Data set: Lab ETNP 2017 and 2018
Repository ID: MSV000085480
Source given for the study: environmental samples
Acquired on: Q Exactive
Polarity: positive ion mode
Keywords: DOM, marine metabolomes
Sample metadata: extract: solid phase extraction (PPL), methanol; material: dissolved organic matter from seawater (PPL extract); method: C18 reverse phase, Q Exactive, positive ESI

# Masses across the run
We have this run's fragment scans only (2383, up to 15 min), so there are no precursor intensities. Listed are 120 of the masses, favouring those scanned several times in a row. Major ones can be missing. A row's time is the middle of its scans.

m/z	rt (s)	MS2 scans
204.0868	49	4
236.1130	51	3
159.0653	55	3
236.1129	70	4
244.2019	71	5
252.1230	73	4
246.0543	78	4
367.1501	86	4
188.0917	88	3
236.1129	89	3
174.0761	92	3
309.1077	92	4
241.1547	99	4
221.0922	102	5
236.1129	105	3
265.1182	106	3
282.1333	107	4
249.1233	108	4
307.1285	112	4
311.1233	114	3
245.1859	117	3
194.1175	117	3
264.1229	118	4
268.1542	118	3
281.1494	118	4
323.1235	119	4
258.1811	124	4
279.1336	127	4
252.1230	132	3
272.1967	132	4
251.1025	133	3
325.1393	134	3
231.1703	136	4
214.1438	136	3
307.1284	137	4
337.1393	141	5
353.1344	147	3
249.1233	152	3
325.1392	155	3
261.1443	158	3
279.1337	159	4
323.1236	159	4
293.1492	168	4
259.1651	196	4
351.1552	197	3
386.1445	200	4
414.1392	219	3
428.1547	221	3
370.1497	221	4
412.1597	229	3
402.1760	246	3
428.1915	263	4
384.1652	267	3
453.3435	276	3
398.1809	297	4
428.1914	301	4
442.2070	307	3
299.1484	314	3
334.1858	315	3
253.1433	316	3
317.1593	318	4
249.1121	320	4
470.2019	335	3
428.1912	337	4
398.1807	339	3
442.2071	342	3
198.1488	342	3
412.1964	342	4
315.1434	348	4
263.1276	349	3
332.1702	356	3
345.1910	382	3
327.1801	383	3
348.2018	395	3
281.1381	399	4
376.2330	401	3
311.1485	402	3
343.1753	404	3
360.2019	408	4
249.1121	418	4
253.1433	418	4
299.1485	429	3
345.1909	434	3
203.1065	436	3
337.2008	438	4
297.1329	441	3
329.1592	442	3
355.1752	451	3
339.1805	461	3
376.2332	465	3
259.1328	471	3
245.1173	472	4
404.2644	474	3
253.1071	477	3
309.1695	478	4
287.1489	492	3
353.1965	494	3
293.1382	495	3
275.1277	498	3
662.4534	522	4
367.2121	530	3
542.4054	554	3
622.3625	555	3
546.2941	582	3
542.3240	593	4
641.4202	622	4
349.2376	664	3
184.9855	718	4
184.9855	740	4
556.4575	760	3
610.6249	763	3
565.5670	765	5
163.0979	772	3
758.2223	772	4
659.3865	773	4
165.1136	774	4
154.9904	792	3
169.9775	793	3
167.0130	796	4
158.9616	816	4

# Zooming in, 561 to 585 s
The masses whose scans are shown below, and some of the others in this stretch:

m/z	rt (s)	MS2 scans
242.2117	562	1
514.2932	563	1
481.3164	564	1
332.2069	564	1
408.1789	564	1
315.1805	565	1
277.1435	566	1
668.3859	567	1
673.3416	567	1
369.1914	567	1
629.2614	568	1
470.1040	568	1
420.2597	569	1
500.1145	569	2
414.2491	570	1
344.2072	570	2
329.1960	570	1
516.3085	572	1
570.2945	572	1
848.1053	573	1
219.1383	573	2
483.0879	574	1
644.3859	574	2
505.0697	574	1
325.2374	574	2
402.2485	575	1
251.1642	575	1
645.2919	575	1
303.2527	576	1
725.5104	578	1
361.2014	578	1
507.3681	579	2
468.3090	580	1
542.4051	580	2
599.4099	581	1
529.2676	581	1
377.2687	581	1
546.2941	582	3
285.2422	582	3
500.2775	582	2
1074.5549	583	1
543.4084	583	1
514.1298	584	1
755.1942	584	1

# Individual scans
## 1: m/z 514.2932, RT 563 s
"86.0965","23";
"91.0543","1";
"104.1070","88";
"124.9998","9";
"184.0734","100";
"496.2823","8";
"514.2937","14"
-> Fragments are those of a lysophosphatidylcholine. Mass fits LPC 18:5, C26H44NO7P, as [M+H]+. The chain is known only by its carbons and double bonds.
Fragment ions:
- 86.0965: C5H12N+
- 104.1070: C5H14NO+
- 124.9998: C2H6O4P+
- 184.0734: C5H15NO4P+
- 496.2823: C26H43NO6P+
- 514.2937: C26H45NO7P+ (precursor)

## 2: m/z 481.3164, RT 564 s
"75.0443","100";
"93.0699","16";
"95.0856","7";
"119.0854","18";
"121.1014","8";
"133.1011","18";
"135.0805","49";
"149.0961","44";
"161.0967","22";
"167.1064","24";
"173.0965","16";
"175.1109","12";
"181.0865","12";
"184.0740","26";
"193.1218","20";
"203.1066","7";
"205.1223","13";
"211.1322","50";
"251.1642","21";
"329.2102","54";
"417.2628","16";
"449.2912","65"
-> Neutral losses: CH4O to 449.2912. Low-mass fragments fit 149.0961 C10H13O+, 135.0805 C9H11O+, 133.1011 C10H13+, 121.1014 C9H13+, 119.0854 C9H11+, 95.0856 C7H11+, 93.0699 C7H9+, 75.0443 C3H7O2+.

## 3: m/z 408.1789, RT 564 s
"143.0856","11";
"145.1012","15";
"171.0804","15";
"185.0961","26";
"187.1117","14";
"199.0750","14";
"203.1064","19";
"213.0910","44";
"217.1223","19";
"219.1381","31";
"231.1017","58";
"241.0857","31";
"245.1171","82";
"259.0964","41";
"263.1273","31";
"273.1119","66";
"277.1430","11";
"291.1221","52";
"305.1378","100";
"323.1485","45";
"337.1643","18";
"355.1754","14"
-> Low-mass fragments fit 145.1012 C11H13+, 143.0856 C11H11+.

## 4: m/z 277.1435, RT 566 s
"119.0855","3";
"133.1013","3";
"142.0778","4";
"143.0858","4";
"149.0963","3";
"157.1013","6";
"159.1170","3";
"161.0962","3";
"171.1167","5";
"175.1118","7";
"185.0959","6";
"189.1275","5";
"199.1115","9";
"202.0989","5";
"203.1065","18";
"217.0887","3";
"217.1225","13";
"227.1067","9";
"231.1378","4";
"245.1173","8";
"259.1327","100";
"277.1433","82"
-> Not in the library, but it fragments like Psilostachyin B (C=C1C(=O)OC2C1CCC(C)=C1CCC(=O)OC12C) offset by +14.0157 = +CH2. Ion C16H21O4+, neutral C16H20O4. Reads as one more CH2 (methylated form or homolog). The scaffold is a hypothesis.
Fragment ions:
- 119.0855: C9H11+
- 133.1013: C10H13+
- 143.0858: C11H11+
- 157.1013: C12H13+
- 159.1170: C12H15+
- 161.0962: C11H13O+
- 171.1167: C13H15+
- 175.1118: C12H15O+
- 185.0959: C13H13O+
- 189.1275: C13H17O+
- 199.1115: C14H15O+
- 203.1065: C13H15O2+
- 217.1225: C14H17O2+
- 227.1067: C15H15O2+
- 231.1378: C15H19O2+
- 245.1173: C15H17O3+
- 259.1327: C16H19O3+
- 277.1433: C16H21O4+ (precursor)

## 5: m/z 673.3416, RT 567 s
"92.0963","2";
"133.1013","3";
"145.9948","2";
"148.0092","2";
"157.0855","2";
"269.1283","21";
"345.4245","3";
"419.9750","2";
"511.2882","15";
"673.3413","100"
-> Composition C31H54NaO14+; not identified further. This ion alone may not settle the call.

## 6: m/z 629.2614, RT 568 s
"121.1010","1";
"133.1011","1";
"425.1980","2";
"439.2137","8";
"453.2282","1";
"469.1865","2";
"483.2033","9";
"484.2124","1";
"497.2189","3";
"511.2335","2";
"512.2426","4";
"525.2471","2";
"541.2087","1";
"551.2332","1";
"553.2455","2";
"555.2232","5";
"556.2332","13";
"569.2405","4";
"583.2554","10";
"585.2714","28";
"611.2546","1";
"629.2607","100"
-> C34H37N4O8+; most likely C34H36N4O8 as [M+H]+. No structure assigned. (p = 0.96). Likely class: Tetrapyrroles and derivatives.
Fragment ions:
- 425.1980: C26H25N4O2+
- 439.2137: C27H27N4O2+
- 453.2282: C28H29N4O2+
- 483.2033: C28H27N4O4+
- 484.2124: C30H30NO5+
- 497.2189: C29H29N4O4+
- 512.2426: C32H34NO5+
- 553.2455: C32H33N4O5+
- 555.2232: C31H31N4O6+
- 556.2332: C33H34NO7+
- 583.2554: C33H35N4O6+
- 585.2714: C33H37N4O6+
- 629.2607: C34H37N4O8+ (precursor)

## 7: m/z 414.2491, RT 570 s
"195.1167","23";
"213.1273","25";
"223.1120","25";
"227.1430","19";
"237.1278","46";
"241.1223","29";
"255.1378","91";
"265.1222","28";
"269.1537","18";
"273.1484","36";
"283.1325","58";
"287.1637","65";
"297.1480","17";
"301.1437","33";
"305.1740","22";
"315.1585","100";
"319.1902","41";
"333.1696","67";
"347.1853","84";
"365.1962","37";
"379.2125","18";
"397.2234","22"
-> C21H36NO7+; most likely C21H32O7 as [M+NH4]+. No structure assigned. (p = 0.99).
Fragment ions:
- 195.1167: C15H15+
- 213.1273: C15H17O+
- 223.1120: C16H15O+
- 227.1430: C16H19O+
- 269.1537: C18H21O2+
- 283.1325: C18H19O3+
- 287.1637: C18H23O3+
- 297.1480: C19H21O3+
- 301.1437: C18H21O4+
- 305.1740: C18H25O4+
- 315.1585: C19H23O4+
- 319.1902: C19H27O4+
- 333.1696: C19H25O5+
- 347.1853: C20H27O5+
- 365.1962: C20H29O6+
- 379.2125: C21H31O6+
- 397.2234: C21H33O7+

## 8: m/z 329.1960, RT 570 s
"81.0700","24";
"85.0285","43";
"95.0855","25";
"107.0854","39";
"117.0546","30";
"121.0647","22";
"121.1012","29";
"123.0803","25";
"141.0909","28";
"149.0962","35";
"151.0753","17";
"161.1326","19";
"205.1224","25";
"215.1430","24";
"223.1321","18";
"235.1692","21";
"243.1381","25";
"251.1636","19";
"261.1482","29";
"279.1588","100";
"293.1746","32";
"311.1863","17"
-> Composition C17H29O6+; not identified further. (p = 1.00).
Fragment ions:
- 81.0700: C6H9+
- 85.0285: C4H5O2+
- 95.0855: C7H11+
- 107.0854: C8H11+
- 117.0546: C5H9O3+
- 121.0647: C8H9O+
- 121.1012: C9H13+
- 123.0803: C8H11O+
- 141.0909: C8H13O2+
- 149.0962: C10H13O+
- 151.0753: C9H11O2+
- 161.1326: C12H17+
- 215.1430: C15H19O+
- 223.1321: C13H19O3+
- 235.1692: C15H23O2+
- 243.1381: C16H19O2+
- 251.1636: C15H23O3+
- 261.1482: C16H21O3+
- 279.1588: C16H23O4+
- 293.1746: C17H25O4+
- 311.1863: C17H27O5+

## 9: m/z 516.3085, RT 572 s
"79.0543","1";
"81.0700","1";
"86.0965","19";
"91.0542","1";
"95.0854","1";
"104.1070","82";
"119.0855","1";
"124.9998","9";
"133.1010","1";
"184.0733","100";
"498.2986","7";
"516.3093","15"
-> LPC 18:4, C26H46NO7P, [M+H]+; lysophosphatidylcholine by its class-specific fragments. The chain is known only by its carbons and double bonds.
Fragment ions:
- 86.0965: C5H12N+
- 104.1070: C5H14NO+
- 124.9998: C2H6O4P+
- 184.0733: C5H15NO4P+
- 498.2986: C26H45NO6P+
- 516.3093: C26H47NO7P+ (precursor)

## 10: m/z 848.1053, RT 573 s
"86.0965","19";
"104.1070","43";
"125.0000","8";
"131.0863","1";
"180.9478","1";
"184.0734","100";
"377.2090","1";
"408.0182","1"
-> Low-mass fragments fit 104.1070 C5H14NO+, 86.0965 C5H12N+. Possible markers: 104.1070 (choline).

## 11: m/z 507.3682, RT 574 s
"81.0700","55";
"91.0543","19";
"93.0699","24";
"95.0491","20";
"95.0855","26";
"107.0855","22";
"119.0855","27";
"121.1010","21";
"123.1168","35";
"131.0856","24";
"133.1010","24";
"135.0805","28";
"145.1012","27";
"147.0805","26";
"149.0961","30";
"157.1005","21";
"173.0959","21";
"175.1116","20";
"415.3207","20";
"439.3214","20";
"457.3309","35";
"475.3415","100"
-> Composition C30H51O6+; not identified further. (p = 1.00).
Fragment ions:
- 81.0700: C6H9+
- 91.0543: C7H7+
- 93.0699: C7H9+
- 95.0491: C6H7O+
- 95.0855: C7H11+
- 107.0855: C8H11+
- 119.0855: C9H11+
- 121.1010: C9H13+
- 123.1168: C9H15+
- 131.0856: C10H11+
- 133.1010: C10H13+
- 135.0805: C9H11O+
- 145.1012: C11H13+
- 147.0805: C10H11O+
- 149.0961: C10H13O+
- 157.1005: C12H13+
- 173.0959: C12H13O+
- 175.1116: C12H15O+
- 415.3207: C27H43O3+
- 439.3214: C29H43O3+
- 457.3309: C29H45O4+
- 475.3415: C29H47O5+

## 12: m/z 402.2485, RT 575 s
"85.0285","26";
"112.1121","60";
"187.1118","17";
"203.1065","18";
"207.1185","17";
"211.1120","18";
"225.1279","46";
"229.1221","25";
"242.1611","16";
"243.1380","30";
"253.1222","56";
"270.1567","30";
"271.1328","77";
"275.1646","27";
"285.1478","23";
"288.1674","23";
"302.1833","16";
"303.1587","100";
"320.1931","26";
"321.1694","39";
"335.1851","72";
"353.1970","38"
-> Composition C20H36NO7+; not identified further. (p = 0.97).
Fragment ions:
- 85.0285: C4H5O2+
- 187.1118: C13H15O+
- 203.1065: C13H15O2+
- 211.1120: C15H15O+
- 271.1328: C17H19O3+
- 275.1646: C17H23O3+
- 285.1478: C18H21O3+
- 303.1587: C18H23O4+
- 321.1694: C18H25O5+
- 335.1851: C19H27O5+
- 353.1970: C19H29O6+

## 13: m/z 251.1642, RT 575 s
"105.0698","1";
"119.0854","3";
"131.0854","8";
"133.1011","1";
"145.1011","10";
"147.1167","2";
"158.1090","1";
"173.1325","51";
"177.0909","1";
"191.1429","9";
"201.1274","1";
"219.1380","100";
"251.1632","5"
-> C15H23O3+; most likely C15H22O3 as [M+H]+. No structure assigned. (p = 0.96).
Structure candidates for C15H22O3 [M+H]+, most likely first:
- 0.06 C=C1C2CCC(C)(C)C1CCC(=O)C2C(=O)OC
- 0.04 3-(2-adamantyl)-2-(methoxymethyl)prop-2-enoic acid, COCC(=CC1C2CC3CC(C2)CC1C3)C(=O)O
- 0.90 something else
Fragment ions:
- 131.0854: C10H11+
- 145.1011: C11H13+
- 173.1325: C13H17+
- 191.1429: C13H19O+
- 219.1380: C14H19O2+
- 251.1632: C15H23O3+ (precursor)

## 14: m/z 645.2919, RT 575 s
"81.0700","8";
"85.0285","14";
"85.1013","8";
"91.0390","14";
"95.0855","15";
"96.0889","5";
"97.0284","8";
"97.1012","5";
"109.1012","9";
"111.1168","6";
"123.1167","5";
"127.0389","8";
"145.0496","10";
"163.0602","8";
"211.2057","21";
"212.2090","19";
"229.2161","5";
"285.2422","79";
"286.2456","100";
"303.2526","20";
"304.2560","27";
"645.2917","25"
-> Low-mass fragments fit 163.0602 C6H11O5+, 145.0496 C6H9O4+, 127.0389 C6H7O3+, 123.1167 C9H15+, 111.1168 C8H15+, 109.1012 C8H13+, 97.1012 C7H13+, 97.0284 C5H5O2+, 95.0855 C7H11+, 91.0390 C3H7O3+, 85.1013 C6H13+, 85.0285 C4H5O2+, 81.0700 C6H9+.

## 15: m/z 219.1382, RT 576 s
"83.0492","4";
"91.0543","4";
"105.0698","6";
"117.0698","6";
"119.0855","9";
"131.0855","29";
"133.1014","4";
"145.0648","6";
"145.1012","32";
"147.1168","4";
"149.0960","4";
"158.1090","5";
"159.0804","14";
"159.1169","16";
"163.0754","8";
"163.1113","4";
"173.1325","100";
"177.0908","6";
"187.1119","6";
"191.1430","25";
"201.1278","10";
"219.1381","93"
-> Composition C14H19O2+; not identified further. (p = 1.00).
Fragment ions:
- 91.0543: C7H7+
- 105.0698: C8H9+
- 117.0698: C9H9+
- 119.0855: C9H11+
- 131.0855: C10H11+
- 133.1014: C10H13+
- 145.0648: C10H9O+
- 145.1012: C11H13+
- 147.1168: C11H15+
- 159.0804: C11H11O+
- 159.1169: C12H15+
- 163.0754: C10H11O2+
- 163.1113: C11H15O+
- 173.1325: C13H17+
- 177.0908: C11H13O2+
- 187.1119: C13H15O+
- 191.1430: C13H19O+
- 201.1278: C14H17O+
- 219.1381: C14H19O2+ (precursor)

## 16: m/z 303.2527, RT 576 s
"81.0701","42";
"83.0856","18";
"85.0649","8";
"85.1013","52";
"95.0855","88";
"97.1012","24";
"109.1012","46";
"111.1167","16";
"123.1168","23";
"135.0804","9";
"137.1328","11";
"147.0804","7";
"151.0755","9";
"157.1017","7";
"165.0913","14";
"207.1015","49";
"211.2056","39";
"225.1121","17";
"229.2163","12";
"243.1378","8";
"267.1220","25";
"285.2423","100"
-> Composition C17H35O4+; not identified further. (p = 1.00).
Fragment ions:
- 81.0701: C6H9+
- 83.0856: C6H11+
- 85.0649: C5H9O+
- 85.1013: C6H13+
- 95.0855: C7H11+
- 97.1012: C7H13+
- 109.1012: C8H13+
- 111.1167: C8H15+
- 123.1168: C9H15+
- 135.0804: C9H11O+
- 137.1328: C10H17+
- 211.2056: C14H27O+
- 229.2163: C14H29O2+
- 285.2423: C17H33O3+

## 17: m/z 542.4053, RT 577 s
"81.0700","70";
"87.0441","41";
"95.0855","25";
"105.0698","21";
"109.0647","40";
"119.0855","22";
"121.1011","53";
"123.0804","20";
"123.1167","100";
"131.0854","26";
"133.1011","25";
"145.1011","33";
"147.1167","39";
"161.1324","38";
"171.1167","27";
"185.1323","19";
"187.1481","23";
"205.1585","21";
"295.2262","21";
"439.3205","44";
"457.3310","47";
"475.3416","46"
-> C30H56NO7+; most likely C30H52O7 as [M+NH4]+. No structure assigned. (p = 0.97).
Structure candidates for C30H52O7 [M+NH4]+, most likely first:
- 0.13 Cubensic acid, CCC(C)CC(C=C(C)C(O)C(C)C=CC(O)C(C)C=CC(O)C(C)C=C(C)C(O)C(C)C(=O)O)CO
- 0.87 something else
Fragment ions:
- 81.0700: C6H9+
- 87.0441: C4H7O2+
- 95.0855: C7H11+
- 105.0698: C8H9+
- 109.0647: C7H9O+
- 119.0855: C9H11+
- 121.1011: C9H13+
- 123.0804: C8H11O+
- 123.1167: C9H15+
- 131.0854: C10H11+
- 133.1011: C10H13+
- 145.1011: C11H13+
- 147.1167: C11H15+
- 161.1324: C12H17+
- 171.1167: C13H15+
- 185.1323: C14H17+
- 187.1481: C14H19+
- 205.1585: C14H21O+
- 295.2262: C18H31O3+
- 439.3205: C29H43O3+
- 457.3310: C29H45O4+
- 475.3416: C29H47O5+

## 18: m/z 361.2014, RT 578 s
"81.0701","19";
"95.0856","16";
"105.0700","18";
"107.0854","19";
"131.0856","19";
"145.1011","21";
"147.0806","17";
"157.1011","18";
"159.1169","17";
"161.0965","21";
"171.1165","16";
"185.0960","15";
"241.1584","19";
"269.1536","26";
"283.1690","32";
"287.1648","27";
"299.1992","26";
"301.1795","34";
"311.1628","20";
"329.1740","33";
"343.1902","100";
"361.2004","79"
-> Composition C21H29O5+; not identified further. (p = 1.00).
Fragment ions:
- 81.0701: C6H9+
- 95.0856: C7H11+
- 105.0700: C8H9+
- 107.0854: C8H11+
- 131.0856: C10H11+
- 145.1011: C11H13+
- 147.0806: C10H11O+
- 157.1011: C12H13+
- 159.1169: C12H15+
- 161.0965: C11H13O+
- 171.1165: C13H15+
- 185.0960: C13H13O+
- 241.1584: C17H21O+
- 269.1536: C18H21O2+
- 283.1690: C19H23O2+
- 287.1648: C18H23O3+
- 301.1795: C19H25O3+
- 329.1740: C20H25O4+
- 343.1902: C21H27O4+
- 361.2004: C21H29O5+ (precursor)

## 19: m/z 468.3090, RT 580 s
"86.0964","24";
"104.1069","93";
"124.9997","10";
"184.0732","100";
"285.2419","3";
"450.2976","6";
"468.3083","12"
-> [M+H]+ of LPC 14:0, C22H46NO7P (rule-based lipid annotation). The spectrum gives chain length, not branching or attachment site.
Fragment ions:
- 86.0964: C5H12N+
- 104.1069: C5H14NO+
- 124.9997: C2H6O4P+
- 184.0732: C5H15NO4P+
- 450.2976: C22H45NO6P+
- 468.3083: C22H47NO7P+ (precursor)

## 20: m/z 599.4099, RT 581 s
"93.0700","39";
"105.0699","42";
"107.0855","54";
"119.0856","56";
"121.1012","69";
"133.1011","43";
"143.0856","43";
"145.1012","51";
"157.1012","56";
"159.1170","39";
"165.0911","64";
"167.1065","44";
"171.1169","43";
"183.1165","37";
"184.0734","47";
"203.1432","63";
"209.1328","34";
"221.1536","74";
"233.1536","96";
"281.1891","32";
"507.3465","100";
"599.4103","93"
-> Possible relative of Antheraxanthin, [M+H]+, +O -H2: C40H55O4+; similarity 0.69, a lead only. Formula candidates: C40H55O4+, score 0.82. Top candidate: [M+H]+ of C40H54O4. Assuming C40H55O4+: assigned ions: 507.3465 C33H47O4+, 281.1891 C20H25O+, 233.1536 C15H21O2+, 221.1536 C14H21O2+, 209.1328 C16H17+, 203.1432 C14H19O+, 183.1165 C14H15+, 171.1169 C13H15+, 167.1065 C10H15O2+, 165.0911 C10H13O2+, 159.1170 C12H15+, 157.1012 C12H13+, 145.1012 C11H13+, 143.0856 C11H11+, 133.1011 C10H13+, 121.1012 C9H13+, 119.0856 C9H11+, 107.0855 C8H11+, 105.0699 C8H9+, 93.0700 C7H9+.

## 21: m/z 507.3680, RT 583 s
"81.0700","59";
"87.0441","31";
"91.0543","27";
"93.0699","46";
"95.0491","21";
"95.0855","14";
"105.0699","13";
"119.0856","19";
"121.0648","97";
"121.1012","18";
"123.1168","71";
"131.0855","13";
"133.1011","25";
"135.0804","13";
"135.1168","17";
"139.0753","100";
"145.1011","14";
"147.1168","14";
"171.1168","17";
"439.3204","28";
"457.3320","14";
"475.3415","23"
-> Comes out with scan 17, and the two masses fit one molecule, C30H52O7, as [M+NH4]+ there and [M+H-H2O]+ here. So this ion is probably C30H51O6+.
Fragment ions:
- 81.0700: C6H9+
- 87.0441: C4H7O2+
- 91.0543: C7H7+
- 93.0699: C7H9+
- 95.0491: C6H7O+
- 95.0855: C7H11+
- 105.0699: C8H9+
- 119.0856: C9H11+
- 121.0648: C8H9O+
- 121.1012: C9H13+
- 123.1168: C9H15+
- 131.0855: C10H11+
- 133.1011: C10H13+
- 135.0804: C9H11O+
- 135.1168: C10H15+
- 139.0753: C8H11O2+
- 145.1011: C11H13+
- 147.1168: C11H15+
- 171.1168: C13H15+
- 439.3204: C29H43O3+
- 457.3320: C29H45O4+
- 475.3415: C29H47O5+

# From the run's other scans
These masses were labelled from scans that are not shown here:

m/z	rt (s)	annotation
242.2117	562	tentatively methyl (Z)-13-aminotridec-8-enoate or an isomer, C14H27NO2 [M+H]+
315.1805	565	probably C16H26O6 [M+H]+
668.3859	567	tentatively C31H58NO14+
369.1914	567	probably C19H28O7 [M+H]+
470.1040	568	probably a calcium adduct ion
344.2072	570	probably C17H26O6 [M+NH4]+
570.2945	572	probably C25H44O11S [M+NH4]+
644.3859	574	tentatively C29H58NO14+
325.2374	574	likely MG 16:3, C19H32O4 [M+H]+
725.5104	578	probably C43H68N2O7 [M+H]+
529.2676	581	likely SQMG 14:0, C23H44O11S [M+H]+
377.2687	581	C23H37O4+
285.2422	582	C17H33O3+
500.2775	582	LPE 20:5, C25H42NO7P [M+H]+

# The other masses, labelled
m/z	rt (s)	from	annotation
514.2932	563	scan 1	LPC 18:5, C26H44NO7P [M+H]+
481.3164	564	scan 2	not assigned
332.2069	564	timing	probably [M+NH4]+ of the molecule that gives 315.1805 (C16H26O6)
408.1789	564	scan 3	not assigned
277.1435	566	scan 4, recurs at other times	C16H21O4+ (perhaps background, or a peak's tail)
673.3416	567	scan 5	probably C31H54NaO14+
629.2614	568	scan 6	probably C34H36N4O8 [M+H]+
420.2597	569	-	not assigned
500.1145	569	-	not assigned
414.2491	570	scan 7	probably C21H32O7 [M+NH4]+
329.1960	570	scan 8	C17H29O6+
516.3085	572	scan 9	LPC 18:4, C26H46NO7P [M+H]+
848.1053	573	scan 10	not assigned
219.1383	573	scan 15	C14H19O2+
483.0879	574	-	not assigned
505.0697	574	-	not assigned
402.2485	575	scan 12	C20H36NO7+
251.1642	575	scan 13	probably C15H22O3 [M+H]+
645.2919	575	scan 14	not assigned
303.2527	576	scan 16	C17H35O4+
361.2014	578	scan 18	C21H29O5+
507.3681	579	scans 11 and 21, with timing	probably [M+H-H2O]+ of the molecule that gives 542.4051 (C30H52O7)
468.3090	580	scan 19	LPC 14:0, C22H46NO7P [M+H]+
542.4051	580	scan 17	probably C30H52O7 [M+NH4]+
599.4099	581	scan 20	not assigned
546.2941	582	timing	probably [M+NH4]+ of the molecule that gives 529.2676 (likely SQMG 14:0)
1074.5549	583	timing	probably [2M+NH4]+ of the molecule that gives 529.2676 (likely SQMG 14:0)
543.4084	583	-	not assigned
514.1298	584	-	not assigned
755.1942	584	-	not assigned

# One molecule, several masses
- At 565 s, 2 masses probably come from one molecule, C16H26O6: 315.1805 [M+H]+ and 332.2069 [M+NH4]+.
- At 580 s, 2 masses probably come from one molecule, C30H52O7: 542.4051 [M+NH4]+ and 507.3681 [M+H-H2O]+.
- At 581 s, 3 masses probably come from one molecule, likely SQMG 14:0 (C23H44O11S): 529.2676 [M+H]+, 546.2941 [M+NH4]+ and 1074.5549 [2M+NH4]+.